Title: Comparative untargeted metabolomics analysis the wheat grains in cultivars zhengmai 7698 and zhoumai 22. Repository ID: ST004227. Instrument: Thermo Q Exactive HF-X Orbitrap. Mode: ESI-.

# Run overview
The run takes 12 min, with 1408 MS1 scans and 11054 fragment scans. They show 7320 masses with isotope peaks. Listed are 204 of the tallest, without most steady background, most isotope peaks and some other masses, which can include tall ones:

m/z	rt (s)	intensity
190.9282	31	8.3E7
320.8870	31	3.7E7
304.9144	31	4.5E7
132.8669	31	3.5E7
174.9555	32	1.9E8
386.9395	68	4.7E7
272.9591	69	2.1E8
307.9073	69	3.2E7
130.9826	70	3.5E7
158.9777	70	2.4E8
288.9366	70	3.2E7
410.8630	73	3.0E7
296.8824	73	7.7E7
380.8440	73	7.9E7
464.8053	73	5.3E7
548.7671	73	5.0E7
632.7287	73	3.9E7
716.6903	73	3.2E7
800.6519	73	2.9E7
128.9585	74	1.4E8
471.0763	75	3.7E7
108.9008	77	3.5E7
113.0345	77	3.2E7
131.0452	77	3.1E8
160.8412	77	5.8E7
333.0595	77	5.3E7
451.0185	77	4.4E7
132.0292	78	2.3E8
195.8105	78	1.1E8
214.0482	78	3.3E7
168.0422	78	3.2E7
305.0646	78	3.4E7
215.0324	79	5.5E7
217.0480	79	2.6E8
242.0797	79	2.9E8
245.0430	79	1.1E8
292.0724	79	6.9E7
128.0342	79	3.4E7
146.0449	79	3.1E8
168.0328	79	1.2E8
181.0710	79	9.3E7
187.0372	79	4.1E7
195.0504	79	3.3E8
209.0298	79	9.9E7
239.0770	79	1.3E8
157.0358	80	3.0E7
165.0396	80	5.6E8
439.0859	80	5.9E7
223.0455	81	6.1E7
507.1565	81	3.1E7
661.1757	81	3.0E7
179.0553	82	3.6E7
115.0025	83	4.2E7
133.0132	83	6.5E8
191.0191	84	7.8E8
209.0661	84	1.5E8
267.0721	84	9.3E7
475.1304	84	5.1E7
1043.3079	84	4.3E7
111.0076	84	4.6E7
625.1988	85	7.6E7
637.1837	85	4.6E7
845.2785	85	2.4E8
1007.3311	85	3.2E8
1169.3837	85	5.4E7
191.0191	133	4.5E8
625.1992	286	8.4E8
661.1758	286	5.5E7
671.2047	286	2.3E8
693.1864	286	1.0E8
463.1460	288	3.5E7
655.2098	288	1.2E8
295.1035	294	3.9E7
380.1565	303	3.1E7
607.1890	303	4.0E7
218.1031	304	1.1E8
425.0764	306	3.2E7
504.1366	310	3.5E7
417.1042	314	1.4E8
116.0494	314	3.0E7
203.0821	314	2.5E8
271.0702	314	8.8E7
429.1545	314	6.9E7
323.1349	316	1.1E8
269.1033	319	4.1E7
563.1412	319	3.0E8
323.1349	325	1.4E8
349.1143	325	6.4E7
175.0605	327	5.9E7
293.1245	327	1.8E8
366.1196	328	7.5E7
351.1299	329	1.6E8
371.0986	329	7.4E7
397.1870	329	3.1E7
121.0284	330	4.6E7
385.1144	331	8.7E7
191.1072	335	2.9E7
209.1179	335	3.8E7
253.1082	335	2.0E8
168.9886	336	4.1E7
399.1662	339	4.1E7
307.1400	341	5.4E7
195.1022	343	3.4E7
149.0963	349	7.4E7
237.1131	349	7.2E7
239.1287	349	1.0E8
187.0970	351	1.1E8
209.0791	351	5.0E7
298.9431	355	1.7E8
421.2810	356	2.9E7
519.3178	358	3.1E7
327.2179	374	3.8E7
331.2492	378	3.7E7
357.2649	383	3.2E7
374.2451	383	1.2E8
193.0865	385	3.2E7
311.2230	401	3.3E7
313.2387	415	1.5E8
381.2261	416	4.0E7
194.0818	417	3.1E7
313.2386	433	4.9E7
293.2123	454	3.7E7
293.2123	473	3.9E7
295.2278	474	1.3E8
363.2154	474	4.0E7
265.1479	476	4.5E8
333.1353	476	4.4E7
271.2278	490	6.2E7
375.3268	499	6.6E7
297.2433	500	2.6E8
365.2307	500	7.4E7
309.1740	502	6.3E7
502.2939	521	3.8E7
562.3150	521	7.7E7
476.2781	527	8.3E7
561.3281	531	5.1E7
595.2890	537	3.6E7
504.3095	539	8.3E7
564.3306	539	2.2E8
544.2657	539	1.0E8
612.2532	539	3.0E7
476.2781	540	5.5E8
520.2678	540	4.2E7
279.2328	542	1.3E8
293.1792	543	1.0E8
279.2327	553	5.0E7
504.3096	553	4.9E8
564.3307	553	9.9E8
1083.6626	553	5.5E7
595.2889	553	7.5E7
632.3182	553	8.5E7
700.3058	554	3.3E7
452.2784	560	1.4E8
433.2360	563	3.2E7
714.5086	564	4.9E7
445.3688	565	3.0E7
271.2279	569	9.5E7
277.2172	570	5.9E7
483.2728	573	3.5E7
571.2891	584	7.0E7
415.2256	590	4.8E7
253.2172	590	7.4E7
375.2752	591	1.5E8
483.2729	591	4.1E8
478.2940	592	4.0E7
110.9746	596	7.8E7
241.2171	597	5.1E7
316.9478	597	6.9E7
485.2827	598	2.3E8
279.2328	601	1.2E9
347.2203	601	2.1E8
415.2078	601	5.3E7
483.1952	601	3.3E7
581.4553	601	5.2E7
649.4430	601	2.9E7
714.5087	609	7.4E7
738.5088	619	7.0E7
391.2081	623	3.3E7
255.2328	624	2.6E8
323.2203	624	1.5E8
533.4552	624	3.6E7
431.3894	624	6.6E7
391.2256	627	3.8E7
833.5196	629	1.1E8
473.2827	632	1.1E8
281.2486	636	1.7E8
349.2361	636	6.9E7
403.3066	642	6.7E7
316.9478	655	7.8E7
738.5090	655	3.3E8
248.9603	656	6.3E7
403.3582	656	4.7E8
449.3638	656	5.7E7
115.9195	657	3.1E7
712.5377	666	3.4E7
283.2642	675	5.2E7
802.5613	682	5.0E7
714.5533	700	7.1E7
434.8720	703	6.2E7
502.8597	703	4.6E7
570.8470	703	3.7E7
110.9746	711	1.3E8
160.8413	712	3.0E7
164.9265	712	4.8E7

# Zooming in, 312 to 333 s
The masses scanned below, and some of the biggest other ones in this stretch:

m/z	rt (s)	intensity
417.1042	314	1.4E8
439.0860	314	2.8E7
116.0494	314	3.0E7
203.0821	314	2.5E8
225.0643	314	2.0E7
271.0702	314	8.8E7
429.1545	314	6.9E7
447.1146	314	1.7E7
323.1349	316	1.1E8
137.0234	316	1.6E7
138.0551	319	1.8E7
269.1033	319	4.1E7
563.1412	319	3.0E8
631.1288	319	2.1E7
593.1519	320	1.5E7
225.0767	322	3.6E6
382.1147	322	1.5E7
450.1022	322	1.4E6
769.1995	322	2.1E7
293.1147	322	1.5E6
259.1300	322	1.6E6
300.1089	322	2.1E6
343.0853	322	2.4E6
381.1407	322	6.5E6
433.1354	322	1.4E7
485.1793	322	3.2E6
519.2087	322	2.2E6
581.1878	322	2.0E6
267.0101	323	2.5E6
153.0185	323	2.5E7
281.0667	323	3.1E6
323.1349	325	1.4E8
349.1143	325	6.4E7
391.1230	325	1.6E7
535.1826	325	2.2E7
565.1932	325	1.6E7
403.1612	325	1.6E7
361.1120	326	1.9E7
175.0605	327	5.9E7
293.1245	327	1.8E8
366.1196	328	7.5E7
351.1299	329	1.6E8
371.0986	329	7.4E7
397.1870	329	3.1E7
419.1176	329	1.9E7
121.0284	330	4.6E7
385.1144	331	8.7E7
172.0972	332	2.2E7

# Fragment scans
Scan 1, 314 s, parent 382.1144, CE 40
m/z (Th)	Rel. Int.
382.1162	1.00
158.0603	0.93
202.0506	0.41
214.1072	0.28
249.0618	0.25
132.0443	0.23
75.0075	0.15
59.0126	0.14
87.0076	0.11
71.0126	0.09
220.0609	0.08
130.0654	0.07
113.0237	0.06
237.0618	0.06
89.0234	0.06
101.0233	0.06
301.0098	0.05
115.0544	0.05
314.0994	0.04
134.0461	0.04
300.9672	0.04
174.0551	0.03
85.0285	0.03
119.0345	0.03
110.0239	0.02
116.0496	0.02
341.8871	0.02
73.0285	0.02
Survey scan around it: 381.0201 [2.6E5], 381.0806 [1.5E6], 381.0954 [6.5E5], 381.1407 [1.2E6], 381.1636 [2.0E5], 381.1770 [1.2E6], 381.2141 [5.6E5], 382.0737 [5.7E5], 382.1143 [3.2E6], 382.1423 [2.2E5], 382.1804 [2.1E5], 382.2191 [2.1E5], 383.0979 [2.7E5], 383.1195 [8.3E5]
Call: Precursor loses C6H12O6 to 202.0506.

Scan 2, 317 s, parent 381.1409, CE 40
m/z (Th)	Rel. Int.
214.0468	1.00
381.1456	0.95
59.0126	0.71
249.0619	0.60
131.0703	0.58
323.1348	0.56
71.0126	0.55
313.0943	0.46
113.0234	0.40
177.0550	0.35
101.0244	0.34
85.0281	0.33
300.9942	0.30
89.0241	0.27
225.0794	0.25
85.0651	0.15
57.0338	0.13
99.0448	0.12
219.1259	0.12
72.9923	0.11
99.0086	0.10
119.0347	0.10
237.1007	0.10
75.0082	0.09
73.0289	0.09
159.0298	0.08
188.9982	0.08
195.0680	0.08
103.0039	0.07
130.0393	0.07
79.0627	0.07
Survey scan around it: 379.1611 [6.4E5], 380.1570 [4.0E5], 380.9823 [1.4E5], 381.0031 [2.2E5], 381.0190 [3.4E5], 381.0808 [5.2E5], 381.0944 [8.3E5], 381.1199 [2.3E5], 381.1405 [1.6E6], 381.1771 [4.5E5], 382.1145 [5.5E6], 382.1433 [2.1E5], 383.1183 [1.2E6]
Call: Tentative formulas, best first: C16H21N4O7-, score 0.11. The spectrum may be mixed.

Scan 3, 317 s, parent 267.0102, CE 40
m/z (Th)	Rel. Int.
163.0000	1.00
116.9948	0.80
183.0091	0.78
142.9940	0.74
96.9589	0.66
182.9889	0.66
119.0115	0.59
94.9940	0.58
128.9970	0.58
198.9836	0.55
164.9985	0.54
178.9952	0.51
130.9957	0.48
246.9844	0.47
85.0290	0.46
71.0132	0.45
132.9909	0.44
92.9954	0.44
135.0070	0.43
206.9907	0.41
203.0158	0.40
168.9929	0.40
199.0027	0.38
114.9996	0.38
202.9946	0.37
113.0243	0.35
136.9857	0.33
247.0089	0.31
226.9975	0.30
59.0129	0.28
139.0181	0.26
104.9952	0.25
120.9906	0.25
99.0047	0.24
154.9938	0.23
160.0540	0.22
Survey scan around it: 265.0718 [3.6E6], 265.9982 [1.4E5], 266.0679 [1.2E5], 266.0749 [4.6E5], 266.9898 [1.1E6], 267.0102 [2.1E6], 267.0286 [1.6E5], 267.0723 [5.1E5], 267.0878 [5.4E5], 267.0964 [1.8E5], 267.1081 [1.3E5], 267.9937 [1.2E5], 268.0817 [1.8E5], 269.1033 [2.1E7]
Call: No annotation. The spectrum may be mixed.

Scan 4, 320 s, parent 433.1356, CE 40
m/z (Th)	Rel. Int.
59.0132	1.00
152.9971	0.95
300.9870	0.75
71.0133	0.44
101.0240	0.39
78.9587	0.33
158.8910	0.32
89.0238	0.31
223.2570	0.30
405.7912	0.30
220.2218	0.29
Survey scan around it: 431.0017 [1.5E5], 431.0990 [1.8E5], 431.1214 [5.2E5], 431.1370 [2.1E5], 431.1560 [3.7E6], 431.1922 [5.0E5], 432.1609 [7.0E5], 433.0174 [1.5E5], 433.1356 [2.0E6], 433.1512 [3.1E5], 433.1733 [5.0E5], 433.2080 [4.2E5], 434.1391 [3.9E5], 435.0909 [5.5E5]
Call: Best ion formula, uncertain: C18H25O12-.

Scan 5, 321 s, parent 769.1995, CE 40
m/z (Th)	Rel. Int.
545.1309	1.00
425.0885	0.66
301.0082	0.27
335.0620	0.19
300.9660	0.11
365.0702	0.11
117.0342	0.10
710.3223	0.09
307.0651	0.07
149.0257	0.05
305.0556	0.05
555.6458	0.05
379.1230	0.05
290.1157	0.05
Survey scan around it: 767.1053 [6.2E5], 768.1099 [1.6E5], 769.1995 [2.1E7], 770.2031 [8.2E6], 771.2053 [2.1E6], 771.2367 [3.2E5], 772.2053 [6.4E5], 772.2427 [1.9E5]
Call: Best ion formula, uncertain: C37H37O18-. A better scan would help confirm this.

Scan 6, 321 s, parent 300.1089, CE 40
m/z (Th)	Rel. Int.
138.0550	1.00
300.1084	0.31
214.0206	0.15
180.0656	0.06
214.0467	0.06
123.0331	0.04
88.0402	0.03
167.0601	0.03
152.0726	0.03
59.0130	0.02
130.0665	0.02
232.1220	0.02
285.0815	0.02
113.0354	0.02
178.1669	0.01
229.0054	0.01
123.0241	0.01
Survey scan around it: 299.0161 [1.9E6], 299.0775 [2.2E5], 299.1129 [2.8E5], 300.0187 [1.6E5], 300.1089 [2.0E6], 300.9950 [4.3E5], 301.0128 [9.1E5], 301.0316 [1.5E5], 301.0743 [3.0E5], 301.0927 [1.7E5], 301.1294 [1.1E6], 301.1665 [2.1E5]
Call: Likely formula C13H19NO7 ([M-H]-, ion C13H18NO7-).
Annotated peaks:
- 300.1084: C13H18NO7- precursor
- 180.0656: C9H10NO3-
- 138.0550: C7H8NO2-
Candidates for C13H19NO7 [M-H]-, with the chance of each:
- CCC1=C(C)C(=O)N(C2OC(CO)C(O)C(O)C2O)C1=O 33%
- none of these 67%

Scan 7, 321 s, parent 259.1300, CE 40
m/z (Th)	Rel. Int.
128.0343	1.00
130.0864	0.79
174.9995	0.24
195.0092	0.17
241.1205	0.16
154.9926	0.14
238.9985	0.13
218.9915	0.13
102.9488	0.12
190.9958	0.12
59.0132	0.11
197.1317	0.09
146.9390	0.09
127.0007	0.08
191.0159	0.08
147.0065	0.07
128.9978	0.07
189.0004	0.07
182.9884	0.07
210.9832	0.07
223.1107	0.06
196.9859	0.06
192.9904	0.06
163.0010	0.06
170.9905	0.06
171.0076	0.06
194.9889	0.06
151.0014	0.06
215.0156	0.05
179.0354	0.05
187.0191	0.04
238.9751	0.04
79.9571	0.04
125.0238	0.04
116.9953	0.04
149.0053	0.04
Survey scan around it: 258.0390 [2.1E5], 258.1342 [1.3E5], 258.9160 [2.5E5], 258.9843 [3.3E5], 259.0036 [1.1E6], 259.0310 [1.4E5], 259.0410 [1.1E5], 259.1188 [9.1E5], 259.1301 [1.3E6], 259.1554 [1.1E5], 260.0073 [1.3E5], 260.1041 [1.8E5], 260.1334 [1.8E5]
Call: The ion is C11H19N2O5-. Likely class: Carboxylic acids and derivatives.
Annotated peaks:
- 130.0864: C6H12NO2-
- 128.0343: C5H6NO3-
- 125.0238: C6H5O3-
- 59.0132: C2H3O2-

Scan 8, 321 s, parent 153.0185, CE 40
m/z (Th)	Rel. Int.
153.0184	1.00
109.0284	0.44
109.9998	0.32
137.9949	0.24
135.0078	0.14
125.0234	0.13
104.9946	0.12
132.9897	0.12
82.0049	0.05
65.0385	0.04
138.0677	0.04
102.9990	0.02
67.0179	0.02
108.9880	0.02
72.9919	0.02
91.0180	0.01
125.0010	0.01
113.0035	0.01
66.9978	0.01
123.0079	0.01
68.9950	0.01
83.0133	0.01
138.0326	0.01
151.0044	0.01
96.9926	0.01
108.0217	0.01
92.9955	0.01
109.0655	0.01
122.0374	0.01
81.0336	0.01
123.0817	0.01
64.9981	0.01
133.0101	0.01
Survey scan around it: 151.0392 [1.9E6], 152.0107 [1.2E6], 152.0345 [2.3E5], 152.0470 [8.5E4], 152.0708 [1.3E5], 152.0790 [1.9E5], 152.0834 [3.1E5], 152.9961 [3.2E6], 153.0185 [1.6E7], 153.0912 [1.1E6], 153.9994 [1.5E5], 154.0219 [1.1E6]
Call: Likely formula C7H6O4 ([M-H]-, ion C7H5O4-).
Annotated peaks:
- 153.0184: C7H5O4- precursor
- 125.0234: C6H5O3- loss of CO
- 109.0284: C6H5O2- loss of CO2
- 82.0049: C4H2O2-•
- 67.0179: C4H3O- loss of C3H2O3
- 65.0385: C5H5- loss of C2O4
Candidates for C7H6O4 [M-H]-, with the chance of each:
- neopatulin, O=C1C=C2COC(O)C=C2O1 9%
- 2-methoxy-7,8-dioxabicyclo[4.2.0]octa-1(6),2,4-trien-3-ol, COc1c(O)ccc2ooc12 6%
- 3,4,5-trihydroxycyclohepta-2,4,6-trien-1-one, O=c1ccc(O)c(O)c(O)c1 4%
- none of these 81%

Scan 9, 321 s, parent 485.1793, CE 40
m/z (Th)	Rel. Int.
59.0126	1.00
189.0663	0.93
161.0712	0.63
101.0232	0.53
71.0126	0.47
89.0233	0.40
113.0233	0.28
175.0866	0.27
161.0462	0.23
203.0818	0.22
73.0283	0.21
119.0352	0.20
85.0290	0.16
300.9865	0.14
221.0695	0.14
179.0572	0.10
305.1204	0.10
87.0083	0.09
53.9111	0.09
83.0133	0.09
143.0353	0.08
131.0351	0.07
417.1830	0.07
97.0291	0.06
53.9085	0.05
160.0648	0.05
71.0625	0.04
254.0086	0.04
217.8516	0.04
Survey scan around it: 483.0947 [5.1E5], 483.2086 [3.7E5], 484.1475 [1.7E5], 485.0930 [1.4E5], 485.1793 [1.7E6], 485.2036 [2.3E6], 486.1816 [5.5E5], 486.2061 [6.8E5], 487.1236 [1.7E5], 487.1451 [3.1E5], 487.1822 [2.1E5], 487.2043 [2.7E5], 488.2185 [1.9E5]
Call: Precursor loses C12H20O10 to 161.0712. The spectrum may be mixed.

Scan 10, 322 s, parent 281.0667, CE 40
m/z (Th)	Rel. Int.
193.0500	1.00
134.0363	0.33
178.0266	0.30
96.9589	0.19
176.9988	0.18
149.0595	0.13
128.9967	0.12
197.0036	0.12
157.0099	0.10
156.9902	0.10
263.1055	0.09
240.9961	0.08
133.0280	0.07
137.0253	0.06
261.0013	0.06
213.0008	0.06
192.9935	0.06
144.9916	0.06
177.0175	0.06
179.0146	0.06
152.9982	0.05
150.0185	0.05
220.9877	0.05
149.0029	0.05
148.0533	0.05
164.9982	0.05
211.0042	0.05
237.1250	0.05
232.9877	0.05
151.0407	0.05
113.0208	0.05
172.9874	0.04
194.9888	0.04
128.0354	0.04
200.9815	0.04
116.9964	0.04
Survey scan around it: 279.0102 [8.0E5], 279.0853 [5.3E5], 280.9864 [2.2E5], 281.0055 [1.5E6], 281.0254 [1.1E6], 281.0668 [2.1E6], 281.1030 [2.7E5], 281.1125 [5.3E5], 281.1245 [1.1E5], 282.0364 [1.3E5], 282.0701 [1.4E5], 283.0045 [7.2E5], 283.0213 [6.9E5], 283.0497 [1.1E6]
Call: The ion is C13H13O7-.
Annotated peaks:
- 193.0500: C10H9O4- loss of C3H4O3
- 178.0266: C9H6O4-•
- 177.0175: C9H5O4-
- 149.0595: C9H9O2-
- 134.0363: C8H6O2-•
- 133.0280: C8H5O2-

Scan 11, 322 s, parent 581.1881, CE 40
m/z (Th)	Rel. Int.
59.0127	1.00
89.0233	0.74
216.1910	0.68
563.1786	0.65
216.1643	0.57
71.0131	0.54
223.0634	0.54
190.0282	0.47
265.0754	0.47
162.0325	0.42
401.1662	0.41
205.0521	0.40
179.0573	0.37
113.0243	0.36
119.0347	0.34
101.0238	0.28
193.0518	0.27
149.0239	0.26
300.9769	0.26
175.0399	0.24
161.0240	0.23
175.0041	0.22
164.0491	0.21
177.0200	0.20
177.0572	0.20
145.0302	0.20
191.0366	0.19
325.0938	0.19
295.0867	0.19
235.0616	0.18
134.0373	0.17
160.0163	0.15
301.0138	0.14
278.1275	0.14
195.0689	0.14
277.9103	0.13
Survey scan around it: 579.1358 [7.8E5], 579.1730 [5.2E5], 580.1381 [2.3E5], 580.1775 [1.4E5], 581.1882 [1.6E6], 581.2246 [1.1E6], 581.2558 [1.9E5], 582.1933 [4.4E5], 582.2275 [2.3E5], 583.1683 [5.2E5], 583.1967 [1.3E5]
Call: The ion is C27H33O14-. A better scan would help confirm this.

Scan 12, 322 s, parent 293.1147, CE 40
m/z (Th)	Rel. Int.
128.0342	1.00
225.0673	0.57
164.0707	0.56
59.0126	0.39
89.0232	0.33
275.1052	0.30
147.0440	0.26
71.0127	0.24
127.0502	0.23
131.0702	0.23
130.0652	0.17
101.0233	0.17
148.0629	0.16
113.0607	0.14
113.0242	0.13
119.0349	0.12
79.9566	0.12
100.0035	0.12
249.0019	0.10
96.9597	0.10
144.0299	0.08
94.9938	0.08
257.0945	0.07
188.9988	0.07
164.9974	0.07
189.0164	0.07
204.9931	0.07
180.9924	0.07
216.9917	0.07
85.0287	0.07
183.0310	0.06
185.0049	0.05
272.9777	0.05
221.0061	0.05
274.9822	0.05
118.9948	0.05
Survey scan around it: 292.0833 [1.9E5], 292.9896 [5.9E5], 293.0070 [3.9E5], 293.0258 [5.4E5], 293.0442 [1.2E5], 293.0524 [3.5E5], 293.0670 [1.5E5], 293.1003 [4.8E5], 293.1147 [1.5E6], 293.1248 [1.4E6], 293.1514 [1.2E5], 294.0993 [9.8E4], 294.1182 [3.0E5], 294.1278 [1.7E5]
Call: Precursor loses C5H7NO3 to 164.0707. The spectrum may be mixed.

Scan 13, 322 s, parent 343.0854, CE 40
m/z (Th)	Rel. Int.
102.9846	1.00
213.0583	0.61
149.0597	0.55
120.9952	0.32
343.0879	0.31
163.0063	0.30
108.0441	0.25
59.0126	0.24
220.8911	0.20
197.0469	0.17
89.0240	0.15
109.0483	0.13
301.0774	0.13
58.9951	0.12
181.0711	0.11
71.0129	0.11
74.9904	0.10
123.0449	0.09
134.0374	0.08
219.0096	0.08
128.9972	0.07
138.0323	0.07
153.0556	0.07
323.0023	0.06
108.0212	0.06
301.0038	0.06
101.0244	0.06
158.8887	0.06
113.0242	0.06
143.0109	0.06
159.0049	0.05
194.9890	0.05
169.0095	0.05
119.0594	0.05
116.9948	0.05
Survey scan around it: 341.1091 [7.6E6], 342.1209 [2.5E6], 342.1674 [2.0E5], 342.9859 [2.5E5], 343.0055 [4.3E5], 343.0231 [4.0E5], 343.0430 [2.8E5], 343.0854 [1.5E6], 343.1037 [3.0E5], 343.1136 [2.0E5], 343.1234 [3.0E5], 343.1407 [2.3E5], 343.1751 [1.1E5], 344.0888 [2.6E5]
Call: No annotation. The spectrum may be mixed.

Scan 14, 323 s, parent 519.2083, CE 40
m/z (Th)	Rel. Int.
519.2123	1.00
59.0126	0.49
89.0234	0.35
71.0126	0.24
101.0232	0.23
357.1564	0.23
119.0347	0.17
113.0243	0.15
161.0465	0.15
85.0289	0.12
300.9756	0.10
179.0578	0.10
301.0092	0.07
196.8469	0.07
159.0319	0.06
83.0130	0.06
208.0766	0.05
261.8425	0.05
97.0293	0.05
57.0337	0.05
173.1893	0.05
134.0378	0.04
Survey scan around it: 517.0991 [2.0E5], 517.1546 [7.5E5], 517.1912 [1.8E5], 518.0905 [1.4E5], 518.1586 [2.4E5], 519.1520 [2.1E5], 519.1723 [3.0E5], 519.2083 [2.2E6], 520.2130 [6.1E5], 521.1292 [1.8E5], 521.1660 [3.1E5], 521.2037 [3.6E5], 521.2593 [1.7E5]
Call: No confident match or formula.

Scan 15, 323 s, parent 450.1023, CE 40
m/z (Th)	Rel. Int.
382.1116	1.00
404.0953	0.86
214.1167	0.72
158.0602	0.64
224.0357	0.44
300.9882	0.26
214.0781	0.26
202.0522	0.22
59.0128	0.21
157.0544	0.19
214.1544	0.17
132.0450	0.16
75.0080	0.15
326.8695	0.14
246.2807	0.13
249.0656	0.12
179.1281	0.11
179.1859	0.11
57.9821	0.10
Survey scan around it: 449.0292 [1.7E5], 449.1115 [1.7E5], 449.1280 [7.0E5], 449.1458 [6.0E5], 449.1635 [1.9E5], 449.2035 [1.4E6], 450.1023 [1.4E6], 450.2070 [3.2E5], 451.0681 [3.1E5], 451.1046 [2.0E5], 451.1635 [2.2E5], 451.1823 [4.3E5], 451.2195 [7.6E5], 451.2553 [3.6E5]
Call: Best ion formula, uncertain: C18H21NNaO11-. Another ion of the same compound would help confirm this.

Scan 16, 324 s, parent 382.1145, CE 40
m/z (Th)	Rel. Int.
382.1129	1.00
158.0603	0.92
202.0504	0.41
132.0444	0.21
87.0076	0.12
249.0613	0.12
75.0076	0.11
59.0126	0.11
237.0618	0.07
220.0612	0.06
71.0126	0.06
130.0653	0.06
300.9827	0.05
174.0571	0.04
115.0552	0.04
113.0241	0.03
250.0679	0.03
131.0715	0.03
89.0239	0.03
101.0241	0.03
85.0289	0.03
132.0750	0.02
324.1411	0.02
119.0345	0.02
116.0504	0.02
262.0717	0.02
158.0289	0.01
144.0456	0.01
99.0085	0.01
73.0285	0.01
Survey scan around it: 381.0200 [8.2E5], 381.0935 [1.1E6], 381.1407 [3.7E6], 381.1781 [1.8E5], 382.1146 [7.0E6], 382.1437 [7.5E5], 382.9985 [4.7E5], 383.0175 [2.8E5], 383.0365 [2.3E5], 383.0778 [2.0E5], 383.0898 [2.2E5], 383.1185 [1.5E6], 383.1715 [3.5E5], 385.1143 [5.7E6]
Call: Likely formula C17H21NO9 ([M-H]-, ion C17H20NO9-).
Annotated peaks:
- 382.1129: C17H20NO9- precursor
- 202.0504: C11H8NO3-
- 158.0603: C10H8NO-
- 132.0444: C8H6NO-
- 130.0653: C9H8N-
- 115.0552: C9H7-
- 87.0076: C3H3O3-
- 75.0076: C2H3O3-
- 71.0126: C3H3O2-
- 59.0126: C2H3O2-
Candidates for C17H21NO9 [M-H]-, with the chance of each:
- O=C(O)C(Cc1c[nH]c2ccc(O)cc12)OC1OC(CO)C(O)C(O)C1O (in silico) 9%
- O=C(O)C(CC1C(=O)Nc2ccccc21)OC1OC(CO)C(O)C(O)C1O (in silico) 3%
- none of these 88%

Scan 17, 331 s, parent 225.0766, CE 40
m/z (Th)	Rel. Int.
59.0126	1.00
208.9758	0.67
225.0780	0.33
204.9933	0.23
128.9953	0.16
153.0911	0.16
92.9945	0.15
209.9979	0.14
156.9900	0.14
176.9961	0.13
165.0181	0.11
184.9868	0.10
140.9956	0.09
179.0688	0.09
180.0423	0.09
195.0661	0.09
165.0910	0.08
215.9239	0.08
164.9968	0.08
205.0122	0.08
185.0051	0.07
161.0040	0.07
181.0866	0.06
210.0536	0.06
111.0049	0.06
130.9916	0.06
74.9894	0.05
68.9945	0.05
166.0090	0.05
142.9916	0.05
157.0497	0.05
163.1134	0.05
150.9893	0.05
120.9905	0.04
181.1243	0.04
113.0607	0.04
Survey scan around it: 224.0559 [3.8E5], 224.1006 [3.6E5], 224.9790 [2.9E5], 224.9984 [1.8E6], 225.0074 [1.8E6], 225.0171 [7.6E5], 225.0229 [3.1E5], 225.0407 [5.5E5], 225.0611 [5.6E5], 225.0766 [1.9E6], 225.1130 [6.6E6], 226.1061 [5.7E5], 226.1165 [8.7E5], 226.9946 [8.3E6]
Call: Best ion formula, uncertain: C11H13O5-. The spectrum may be mixed.

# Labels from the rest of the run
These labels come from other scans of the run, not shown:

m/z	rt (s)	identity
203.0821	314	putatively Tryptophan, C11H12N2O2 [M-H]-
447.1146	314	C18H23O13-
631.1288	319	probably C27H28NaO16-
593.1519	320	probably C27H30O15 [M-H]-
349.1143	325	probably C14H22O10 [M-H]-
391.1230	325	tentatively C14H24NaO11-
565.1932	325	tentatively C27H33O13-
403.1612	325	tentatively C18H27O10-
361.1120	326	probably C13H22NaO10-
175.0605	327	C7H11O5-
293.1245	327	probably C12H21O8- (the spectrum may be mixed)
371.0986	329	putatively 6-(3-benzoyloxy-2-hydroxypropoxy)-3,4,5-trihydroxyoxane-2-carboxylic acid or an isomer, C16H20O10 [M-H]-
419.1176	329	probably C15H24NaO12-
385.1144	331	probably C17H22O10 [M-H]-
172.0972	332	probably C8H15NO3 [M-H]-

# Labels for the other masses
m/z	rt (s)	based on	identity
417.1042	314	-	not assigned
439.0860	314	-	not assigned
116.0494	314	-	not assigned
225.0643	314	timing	probably [M+Na-2H]- of the molecule that gives 203.0821 (putatively Tryptophan)
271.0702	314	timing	probably [M-H+HCOONa]- of the molecule that gives 203.0821 (putatively Tryptophan)
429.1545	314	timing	probably [2M+Na-2H]- of the molecule that gives 203.0821 (putatively Tryptophan)
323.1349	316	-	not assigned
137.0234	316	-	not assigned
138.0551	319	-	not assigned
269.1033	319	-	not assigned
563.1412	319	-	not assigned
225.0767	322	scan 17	tentatively C11H13O5- (the spectrum may be mixed)
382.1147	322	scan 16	probably C17H21NO9 [M-H]-
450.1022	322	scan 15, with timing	probably [M-H+HCOONa]- of the molecule that gives 382.1147 (C17H21NO9)
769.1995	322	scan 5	tentatively C37H37O18-
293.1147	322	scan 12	not assigned
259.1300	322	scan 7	C11H19N2O5-
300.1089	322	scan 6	probably C13H19NO7 [M-H]-
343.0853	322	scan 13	not assigned
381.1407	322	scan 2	not assigned
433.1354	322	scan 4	tentatively C18H25O12-
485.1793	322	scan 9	not assigned
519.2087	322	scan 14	not assigned
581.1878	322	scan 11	probably C27H33O14-
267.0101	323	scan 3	not assigned
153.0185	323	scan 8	probably C7H6O4 [M-H]-
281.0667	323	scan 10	C13H13O7-
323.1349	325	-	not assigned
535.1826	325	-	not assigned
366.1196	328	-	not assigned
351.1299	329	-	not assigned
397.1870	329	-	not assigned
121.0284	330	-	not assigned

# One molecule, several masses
- At 314 s, 4 masses probably come from one molecule, putatively Tryptophan (C11H12N2O2): 203.0821 [M-H]-, 225.0643 [M+Na-2H]-, 271.0702 [M-H+HCOONa]- and 429.1545 [2M+Na-2H]-.
- At 322 s, 2 masses probably come from one molecule, C17H21NO9: 382.1147 [M-H]- and 450.1022 [M-H+HCOONa]-.